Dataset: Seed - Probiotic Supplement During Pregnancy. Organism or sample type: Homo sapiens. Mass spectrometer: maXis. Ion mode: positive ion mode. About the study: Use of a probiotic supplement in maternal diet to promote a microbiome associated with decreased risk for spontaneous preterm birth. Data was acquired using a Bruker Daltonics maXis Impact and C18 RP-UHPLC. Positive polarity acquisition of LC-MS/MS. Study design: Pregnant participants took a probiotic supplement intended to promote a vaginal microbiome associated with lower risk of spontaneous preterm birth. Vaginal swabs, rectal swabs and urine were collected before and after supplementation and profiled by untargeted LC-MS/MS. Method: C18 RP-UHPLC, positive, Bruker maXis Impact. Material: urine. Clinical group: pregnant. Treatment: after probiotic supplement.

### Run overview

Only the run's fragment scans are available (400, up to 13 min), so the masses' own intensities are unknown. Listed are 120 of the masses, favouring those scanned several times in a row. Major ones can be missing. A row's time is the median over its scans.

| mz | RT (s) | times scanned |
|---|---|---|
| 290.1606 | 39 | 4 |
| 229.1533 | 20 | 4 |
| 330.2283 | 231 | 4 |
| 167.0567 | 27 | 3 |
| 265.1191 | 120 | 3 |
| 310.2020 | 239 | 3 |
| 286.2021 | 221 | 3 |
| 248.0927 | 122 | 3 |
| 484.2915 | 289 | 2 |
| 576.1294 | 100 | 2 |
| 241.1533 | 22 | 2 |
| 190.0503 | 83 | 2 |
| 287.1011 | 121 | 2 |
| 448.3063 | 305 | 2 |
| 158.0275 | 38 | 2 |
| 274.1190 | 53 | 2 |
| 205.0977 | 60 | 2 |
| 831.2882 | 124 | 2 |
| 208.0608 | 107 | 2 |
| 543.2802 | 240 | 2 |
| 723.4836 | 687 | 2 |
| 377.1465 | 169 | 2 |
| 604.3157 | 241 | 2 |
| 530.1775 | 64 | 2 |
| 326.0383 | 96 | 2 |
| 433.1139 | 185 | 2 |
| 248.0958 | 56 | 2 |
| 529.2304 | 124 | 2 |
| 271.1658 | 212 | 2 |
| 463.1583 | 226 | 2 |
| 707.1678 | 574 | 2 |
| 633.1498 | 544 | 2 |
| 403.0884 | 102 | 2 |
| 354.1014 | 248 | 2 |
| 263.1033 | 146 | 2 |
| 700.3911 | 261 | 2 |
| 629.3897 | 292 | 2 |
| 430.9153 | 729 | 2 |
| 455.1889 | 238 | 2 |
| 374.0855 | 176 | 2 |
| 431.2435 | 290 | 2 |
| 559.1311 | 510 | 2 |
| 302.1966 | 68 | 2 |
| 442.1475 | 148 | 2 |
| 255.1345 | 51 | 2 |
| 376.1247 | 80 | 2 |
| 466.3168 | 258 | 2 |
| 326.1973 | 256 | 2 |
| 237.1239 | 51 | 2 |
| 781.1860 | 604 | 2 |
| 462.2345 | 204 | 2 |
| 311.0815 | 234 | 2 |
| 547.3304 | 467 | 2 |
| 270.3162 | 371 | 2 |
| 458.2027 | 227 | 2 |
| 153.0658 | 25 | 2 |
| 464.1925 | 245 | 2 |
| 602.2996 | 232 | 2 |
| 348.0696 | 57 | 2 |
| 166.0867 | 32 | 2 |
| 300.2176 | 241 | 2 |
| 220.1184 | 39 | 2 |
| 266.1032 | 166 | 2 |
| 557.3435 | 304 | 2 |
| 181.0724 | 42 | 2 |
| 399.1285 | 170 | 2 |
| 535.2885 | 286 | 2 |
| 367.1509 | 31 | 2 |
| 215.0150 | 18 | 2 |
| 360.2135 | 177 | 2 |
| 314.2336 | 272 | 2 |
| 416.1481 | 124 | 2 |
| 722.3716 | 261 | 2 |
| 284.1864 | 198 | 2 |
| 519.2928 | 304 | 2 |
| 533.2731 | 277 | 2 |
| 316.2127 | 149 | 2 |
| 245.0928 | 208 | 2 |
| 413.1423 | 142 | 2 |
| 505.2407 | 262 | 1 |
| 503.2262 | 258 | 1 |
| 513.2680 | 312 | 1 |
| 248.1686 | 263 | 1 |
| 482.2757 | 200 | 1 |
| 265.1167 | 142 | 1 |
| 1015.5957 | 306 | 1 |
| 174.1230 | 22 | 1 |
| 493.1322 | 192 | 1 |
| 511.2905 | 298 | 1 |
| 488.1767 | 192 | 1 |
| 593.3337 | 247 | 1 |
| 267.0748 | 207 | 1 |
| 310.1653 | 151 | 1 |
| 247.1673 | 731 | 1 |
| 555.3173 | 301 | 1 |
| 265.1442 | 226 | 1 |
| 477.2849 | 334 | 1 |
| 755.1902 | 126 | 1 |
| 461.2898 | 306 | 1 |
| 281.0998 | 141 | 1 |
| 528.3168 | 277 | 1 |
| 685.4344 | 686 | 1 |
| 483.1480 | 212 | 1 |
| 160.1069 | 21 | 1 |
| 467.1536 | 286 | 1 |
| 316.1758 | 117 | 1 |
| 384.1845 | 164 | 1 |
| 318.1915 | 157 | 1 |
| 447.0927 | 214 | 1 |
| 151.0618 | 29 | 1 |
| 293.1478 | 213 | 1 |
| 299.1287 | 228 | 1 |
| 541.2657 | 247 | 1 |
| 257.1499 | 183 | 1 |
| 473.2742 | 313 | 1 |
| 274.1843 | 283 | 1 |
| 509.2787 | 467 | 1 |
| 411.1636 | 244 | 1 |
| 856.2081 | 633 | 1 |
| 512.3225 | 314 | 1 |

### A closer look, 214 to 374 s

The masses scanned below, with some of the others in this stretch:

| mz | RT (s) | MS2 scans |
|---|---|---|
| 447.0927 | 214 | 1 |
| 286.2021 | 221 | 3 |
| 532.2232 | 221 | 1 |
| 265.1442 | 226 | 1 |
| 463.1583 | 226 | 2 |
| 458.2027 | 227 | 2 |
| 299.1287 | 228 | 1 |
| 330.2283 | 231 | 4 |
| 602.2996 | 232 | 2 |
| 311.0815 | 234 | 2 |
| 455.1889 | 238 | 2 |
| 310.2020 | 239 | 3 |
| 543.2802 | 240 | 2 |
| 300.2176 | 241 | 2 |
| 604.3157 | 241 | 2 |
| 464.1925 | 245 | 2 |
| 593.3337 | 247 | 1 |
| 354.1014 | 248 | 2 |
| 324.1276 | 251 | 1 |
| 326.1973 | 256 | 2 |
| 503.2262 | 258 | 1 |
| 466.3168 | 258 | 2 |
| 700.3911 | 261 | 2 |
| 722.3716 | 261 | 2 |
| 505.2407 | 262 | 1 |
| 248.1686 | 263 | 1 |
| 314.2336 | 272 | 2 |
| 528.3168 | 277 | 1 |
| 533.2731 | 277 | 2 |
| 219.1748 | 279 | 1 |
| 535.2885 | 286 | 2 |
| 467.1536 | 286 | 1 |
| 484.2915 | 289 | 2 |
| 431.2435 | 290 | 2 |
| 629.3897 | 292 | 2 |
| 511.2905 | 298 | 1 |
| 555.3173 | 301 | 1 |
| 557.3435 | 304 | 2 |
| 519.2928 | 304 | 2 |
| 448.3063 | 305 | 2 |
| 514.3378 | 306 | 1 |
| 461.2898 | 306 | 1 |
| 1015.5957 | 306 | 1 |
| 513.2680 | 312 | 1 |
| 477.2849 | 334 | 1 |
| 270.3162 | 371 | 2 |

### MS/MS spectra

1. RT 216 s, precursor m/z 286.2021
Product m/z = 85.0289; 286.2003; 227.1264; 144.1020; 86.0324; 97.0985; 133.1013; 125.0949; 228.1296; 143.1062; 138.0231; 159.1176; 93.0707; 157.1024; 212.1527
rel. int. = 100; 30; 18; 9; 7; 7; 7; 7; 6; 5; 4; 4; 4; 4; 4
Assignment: Fragment formulas: 144.1020 C7H14NO2+, 133.1013 C10H13+, 85.0289 C4H5O2+. Composition C15H28NO4+; not identified further. Class: Fatty Acyls.

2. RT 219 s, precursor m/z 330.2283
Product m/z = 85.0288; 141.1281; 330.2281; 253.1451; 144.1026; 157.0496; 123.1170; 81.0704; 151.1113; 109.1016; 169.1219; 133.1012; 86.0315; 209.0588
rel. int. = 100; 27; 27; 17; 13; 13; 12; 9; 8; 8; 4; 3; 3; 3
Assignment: Fragment formulas: 157.0496 C7H9O4+, 144.1026 C7H14NO2+, 141.1281 C9H17O+, 123.1170 C9H15+, 85.0288 C4H5O2+, 81.0704 C6H9+. Fragments are those of a acylcarnitine. Mass fits CAR 10:1;O, C17H31NO5, as [M+H]+. The places of the oxygens and of any double bond are not determined.

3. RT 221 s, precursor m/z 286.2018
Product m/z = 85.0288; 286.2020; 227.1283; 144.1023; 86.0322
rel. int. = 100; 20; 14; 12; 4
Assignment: Composition C15H28NO4+; not identified further. Class: Fatty Acyls.

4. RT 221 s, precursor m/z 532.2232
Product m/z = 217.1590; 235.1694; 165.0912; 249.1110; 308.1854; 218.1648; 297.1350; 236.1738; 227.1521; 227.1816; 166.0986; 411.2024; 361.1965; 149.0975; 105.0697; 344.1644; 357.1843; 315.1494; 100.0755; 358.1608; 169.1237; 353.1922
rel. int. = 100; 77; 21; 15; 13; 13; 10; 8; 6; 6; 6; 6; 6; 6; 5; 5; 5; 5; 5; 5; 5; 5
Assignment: Ion formula probably C24H38NO10S+.

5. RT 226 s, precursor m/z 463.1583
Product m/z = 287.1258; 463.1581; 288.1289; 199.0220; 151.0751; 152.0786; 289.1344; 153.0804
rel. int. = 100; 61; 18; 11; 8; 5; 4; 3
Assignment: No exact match. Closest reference: 6-(3-benzoyloxy-2-hydroxypropoxy)-3,4,5-trihydroxyoxane-2-carboxylic acid, O=C(OCC(O)COC1OC(C(=O)O)C(O)C(O)C1O)c1ccccc1 ([M+Na]+ 395.0949), shifted by +68.0626 (+C5H8). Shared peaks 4, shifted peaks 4. Ion C21H28NaO10+, neutral C21H28O10. The scaffold is a hypothesis.

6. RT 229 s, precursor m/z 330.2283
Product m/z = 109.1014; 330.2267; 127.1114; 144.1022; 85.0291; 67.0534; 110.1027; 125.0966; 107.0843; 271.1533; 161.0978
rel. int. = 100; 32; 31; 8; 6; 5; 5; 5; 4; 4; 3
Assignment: Composition C17H32NO5+; not identified further.

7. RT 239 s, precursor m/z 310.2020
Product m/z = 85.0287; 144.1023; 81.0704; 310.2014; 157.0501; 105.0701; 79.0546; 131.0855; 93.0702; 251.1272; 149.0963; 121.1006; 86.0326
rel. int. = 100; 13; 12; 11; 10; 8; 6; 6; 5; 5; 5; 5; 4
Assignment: [M+H]+ of CAR 10:3, C17H27NO4 (rule-based lipid annotation).

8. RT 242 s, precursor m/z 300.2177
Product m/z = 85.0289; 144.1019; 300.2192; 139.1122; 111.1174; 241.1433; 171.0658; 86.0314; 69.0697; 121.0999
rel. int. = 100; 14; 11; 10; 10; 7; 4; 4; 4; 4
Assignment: CAR 9:1, C16H29NO4, [M+H]+; acylcarnitine by its class-specific fragments.

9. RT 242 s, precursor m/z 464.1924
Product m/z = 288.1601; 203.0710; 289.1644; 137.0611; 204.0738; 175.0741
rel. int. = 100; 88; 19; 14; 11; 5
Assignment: Likely formula C23H29NO9 ([M+H]+, ion C23H30NO9+).
Structure candidates for C23H29NO9 [M+H]+, most likely first:
- 21% COc1cc(C=CC=CC(=O)N2CCCCC2)ccc1OC1OC(C(=O)O)C(O)C(O)C1O (in silico)
- 3% COc1ccc(C=CC=CC(=O)N2CCCCC2)cc1OC1OC(C(=O)O)C(O)C(O)C1O (in silico)
- 76% other

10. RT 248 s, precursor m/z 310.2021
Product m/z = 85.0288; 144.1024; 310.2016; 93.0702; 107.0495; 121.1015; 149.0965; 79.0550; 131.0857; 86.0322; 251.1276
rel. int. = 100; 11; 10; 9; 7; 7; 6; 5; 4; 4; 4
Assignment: Peaks explained: 144.1024 C7H14NO2+, 85.0288 C4H5O2+. CAR 10:3, C17H27NO4, [M+H]+; acylcarnitine by its class-specific fragments.

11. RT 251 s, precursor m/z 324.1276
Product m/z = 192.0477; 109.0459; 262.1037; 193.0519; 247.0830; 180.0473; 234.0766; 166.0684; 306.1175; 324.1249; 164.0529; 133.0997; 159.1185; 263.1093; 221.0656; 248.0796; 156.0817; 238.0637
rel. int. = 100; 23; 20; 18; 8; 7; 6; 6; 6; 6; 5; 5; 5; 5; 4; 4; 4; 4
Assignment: Ranked ion formulas (unconfirmed): C16H22NO4S+, score 0.29.

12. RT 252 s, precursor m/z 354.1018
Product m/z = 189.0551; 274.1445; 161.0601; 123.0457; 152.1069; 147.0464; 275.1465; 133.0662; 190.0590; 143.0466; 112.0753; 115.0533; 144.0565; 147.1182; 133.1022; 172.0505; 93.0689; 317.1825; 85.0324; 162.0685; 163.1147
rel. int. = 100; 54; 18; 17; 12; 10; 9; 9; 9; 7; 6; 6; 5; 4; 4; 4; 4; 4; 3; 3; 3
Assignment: Likely formula C16H19NO6S ([M+H]+, ion C16H20NO6S+).
Structure candidates for C16H19NO6S [M+H]+, most likely first:
- 8% O=C(C=CC=Cc1ccc(O)c(OS(=O)(=O)O)c1)N1CCCCC1 (in silico)
- 7% O=C(C=CC=Cc1ccc(OS(=O)(=O)O)c(O)c1)N1CCCCC1 (in silico)
- 85% other

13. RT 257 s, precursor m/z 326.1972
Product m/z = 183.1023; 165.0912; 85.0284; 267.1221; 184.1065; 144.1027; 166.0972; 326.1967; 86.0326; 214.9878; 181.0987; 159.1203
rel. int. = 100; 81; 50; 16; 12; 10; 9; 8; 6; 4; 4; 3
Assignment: acylcarnitine; CAR 10:3;O; C17H27NO5; [M+H]+.

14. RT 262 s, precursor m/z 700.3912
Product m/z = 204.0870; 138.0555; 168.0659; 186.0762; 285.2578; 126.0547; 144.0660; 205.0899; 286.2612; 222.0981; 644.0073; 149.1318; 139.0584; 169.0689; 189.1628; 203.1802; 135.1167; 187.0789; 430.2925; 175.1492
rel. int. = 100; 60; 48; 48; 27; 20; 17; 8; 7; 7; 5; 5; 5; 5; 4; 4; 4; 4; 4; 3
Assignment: Assigned ions: 204.0870 C8H14NO5+, 168.0659 C8H10NO3+, 138.0555 C7H8NO2+. Likely formula C35H57NO13 ([M+H]+, ion C35H58NO13+).

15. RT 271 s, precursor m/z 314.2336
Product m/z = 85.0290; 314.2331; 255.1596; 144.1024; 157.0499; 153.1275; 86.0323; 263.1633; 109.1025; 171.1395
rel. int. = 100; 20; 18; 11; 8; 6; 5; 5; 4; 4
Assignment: Level 3: CAR 10:1 | C17H31NO4 | [M+H]+.

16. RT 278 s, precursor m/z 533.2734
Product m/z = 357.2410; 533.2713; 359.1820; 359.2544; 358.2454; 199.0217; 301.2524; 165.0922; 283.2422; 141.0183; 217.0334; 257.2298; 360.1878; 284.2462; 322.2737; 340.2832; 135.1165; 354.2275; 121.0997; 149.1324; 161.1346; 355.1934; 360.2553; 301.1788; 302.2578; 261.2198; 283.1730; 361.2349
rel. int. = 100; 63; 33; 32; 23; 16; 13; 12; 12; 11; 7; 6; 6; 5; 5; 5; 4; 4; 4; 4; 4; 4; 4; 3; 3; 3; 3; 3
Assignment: Peaks explained: 357.2410 C21H34NaO3+, 199.0217 C6H8NaO6+. Likely formula C27H42O9 ([M+Na]+, ion C27H42NaO9+).
Structure candidates for C27H42O9 [M+Na]+, most likely first:
- 18% 17alpha-hydroxypregnanolone glucuronide, CC(=O)C1(O)CCC2C3CCC4CC(OC5OC(C(=O)O)C(O)C(O)C5O)CCC4(C)C3CCC21C
- 6% CC12CCC(O)CC1CCC1C2CCC2(C)C(C(=O)COC3OC(C(=O)O)C(O)C(O)C3O)CCC12
- 4% CC12CCC(OC3OC(C(=O)O)C(O)C(O)C3O)CC1CCC1C2CCC2(C)C(C(=O)CO)CCC12
- 72% other

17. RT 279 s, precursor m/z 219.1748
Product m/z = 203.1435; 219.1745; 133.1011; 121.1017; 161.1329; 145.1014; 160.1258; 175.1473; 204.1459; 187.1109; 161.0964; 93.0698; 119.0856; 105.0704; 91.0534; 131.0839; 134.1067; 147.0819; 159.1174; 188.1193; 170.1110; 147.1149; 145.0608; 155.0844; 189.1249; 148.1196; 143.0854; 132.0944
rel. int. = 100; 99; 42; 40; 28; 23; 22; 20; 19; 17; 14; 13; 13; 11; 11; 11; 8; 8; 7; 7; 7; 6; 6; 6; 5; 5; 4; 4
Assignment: Ion formula probably C15H23O+. The call may need more than this one scan.

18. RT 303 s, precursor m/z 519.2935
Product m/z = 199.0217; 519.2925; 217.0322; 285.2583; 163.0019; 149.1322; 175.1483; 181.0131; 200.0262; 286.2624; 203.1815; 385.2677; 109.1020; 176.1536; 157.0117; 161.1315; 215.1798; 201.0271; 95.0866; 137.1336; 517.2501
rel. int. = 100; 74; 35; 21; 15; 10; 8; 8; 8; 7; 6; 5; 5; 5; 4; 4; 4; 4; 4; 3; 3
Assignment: Composition C27H44NaO8+; not identified further.

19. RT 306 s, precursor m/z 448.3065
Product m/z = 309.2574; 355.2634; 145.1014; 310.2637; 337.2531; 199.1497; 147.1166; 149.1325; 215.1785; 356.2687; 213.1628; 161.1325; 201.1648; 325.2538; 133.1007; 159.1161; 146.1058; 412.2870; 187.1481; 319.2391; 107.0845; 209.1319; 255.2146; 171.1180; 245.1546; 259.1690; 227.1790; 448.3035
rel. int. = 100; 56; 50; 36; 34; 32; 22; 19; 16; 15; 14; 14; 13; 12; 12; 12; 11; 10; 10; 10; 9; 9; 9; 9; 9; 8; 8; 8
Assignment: Composition C26H42NO5+; not identified further. Class: Steroids and steroid derivatives.

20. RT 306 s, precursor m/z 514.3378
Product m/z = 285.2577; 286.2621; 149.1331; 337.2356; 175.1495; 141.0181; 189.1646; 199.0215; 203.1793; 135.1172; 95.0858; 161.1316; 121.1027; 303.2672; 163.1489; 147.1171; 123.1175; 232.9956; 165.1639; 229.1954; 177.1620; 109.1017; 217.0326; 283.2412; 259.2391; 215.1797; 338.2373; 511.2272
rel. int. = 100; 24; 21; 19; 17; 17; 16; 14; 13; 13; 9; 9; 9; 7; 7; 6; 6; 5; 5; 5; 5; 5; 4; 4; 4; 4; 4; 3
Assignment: Tentatively Pregnanediol glucuronide, CC(O)C1CCC2C3CCC4CC(OC5OC(C(=O)O)C(O)C(O)C5O)CCC4(C)C3CCC12C or a related isomer (C27H44O8, [M+NH4]+).

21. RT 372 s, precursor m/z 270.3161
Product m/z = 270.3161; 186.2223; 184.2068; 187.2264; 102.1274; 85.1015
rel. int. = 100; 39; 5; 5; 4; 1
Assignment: Composition C18H40N+; not identified further.

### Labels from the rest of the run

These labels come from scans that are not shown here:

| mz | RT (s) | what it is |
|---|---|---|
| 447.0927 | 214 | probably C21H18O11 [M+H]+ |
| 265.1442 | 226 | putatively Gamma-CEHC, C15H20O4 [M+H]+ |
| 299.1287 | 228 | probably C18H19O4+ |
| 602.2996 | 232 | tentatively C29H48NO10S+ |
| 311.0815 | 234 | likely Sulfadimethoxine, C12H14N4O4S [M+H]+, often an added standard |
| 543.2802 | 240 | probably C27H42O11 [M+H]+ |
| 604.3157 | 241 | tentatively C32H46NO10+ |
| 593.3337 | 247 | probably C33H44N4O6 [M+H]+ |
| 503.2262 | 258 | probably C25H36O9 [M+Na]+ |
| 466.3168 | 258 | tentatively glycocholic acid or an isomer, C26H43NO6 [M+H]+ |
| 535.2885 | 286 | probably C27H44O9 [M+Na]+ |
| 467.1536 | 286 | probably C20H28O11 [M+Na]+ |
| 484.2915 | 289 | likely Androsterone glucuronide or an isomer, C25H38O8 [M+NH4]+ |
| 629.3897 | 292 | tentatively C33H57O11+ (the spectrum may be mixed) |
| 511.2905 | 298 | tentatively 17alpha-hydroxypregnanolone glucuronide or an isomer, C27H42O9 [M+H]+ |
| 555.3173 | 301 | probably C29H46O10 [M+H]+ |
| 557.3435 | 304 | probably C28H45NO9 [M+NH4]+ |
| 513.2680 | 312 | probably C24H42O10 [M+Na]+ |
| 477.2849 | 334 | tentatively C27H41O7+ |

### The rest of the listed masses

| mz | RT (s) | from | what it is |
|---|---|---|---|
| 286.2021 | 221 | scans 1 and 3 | C15H28NO4+ |
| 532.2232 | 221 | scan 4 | tentatively C24H38NO10S+ |
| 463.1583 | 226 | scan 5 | probably C21H28O10 [M+Na]+ |
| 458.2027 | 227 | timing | probably [M+NH4]+ of the molecule that gives 463.1583 (C21H28O10) |
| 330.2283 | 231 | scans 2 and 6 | CAR 10:1;O, C17H31NO5 [M+H]+ |
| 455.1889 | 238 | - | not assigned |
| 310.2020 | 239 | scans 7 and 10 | CAR 10:3, C17H27NO4 [M+H]+ |
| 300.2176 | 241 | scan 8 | CAR 9:1, C16H29NO4 [M+H]+ |
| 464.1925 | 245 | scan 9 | probably C23H29NO9 [M+H]+ |
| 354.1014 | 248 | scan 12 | probably C16H19NO6S [M+H]+ |
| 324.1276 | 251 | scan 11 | not assigned |
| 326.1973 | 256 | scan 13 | CAR 10:3;O, C17H27NO5 [M+H]+ |
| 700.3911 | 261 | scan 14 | probably C35H57NO13 [M+H]+ |
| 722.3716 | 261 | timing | probably [M+Na]+ of the molecule that gives 700.3911 (C35H57NO13) |
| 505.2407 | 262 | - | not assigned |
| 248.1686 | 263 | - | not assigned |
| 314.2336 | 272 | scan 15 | CAR 10:1, C17H31NO4 [M+H]+ |
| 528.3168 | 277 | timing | probably [M+NH4]+ of the molecule that gives 533.2731 (C27H42O9) |
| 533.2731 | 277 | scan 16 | probably C27H42O9 [M+Na]+ |
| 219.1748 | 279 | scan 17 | tentatively C15H23O+ |
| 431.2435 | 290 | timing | probably [M+H-2H2O]+ of the molecule that gives 484.2915 (likely Androsterone glucuronide or an isomer) |
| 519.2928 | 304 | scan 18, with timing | probably [M+Na]+ of the molecule that gives 514.3378 (tentatively Pregnanediol glucuronide or an isomer) |
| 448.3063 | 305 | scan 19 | C26H42NO5+ |
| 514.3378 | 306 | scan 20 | tentatively Pregnanediol glucuronide or an isomer, C27H44O8 [M+NH4]+ |
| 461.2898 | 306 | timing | probably [M+H-2H2O]+ of the molecule that gives 514.3378 (tentatively Pregnanediol glucuronide or an isomer) |
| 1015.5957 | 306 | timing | probably [2M+Na]+ of the molecule that gives 514.3378 (tentatively Pregnanediol glucuronide or an isomer) |
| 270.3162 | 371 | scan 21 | C18H40N+ |

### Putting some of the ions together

- At 226 s, 2 masses probably come from one molecule, C21H28O10: 463.1583 [M+Na]+ and 458.2027 [M+NH4]+.
- At 261 s, 2 masses probably come from one molecule, C35H57NO13: 700.3911 [M+H]+ and 722.3716 [M+Na]+.
- At 277 s, 2 masses probably come from one molecule, C27H42O9: 533.2731 [M+Na]+ and 528.3168 [M+NH4]+.
- At 289 s, 2 masses probably come from one molecule, likely Androsterone glucuronide or an isomer (C25H38O8): 484.2915 [M+NH4]+ and 431.2435 [M+H-2H2O]+.
- At 306 s, 4 masses probably come from one molecule, tentatively Pregnanediol glucuronide or an isomer (C27H44O8): 514.3378 [M+NH4]+, 519.2928 [M+Na]+, 461.2898 [M+H-2H2O]+ and 1015.5957 [2M+Na]+.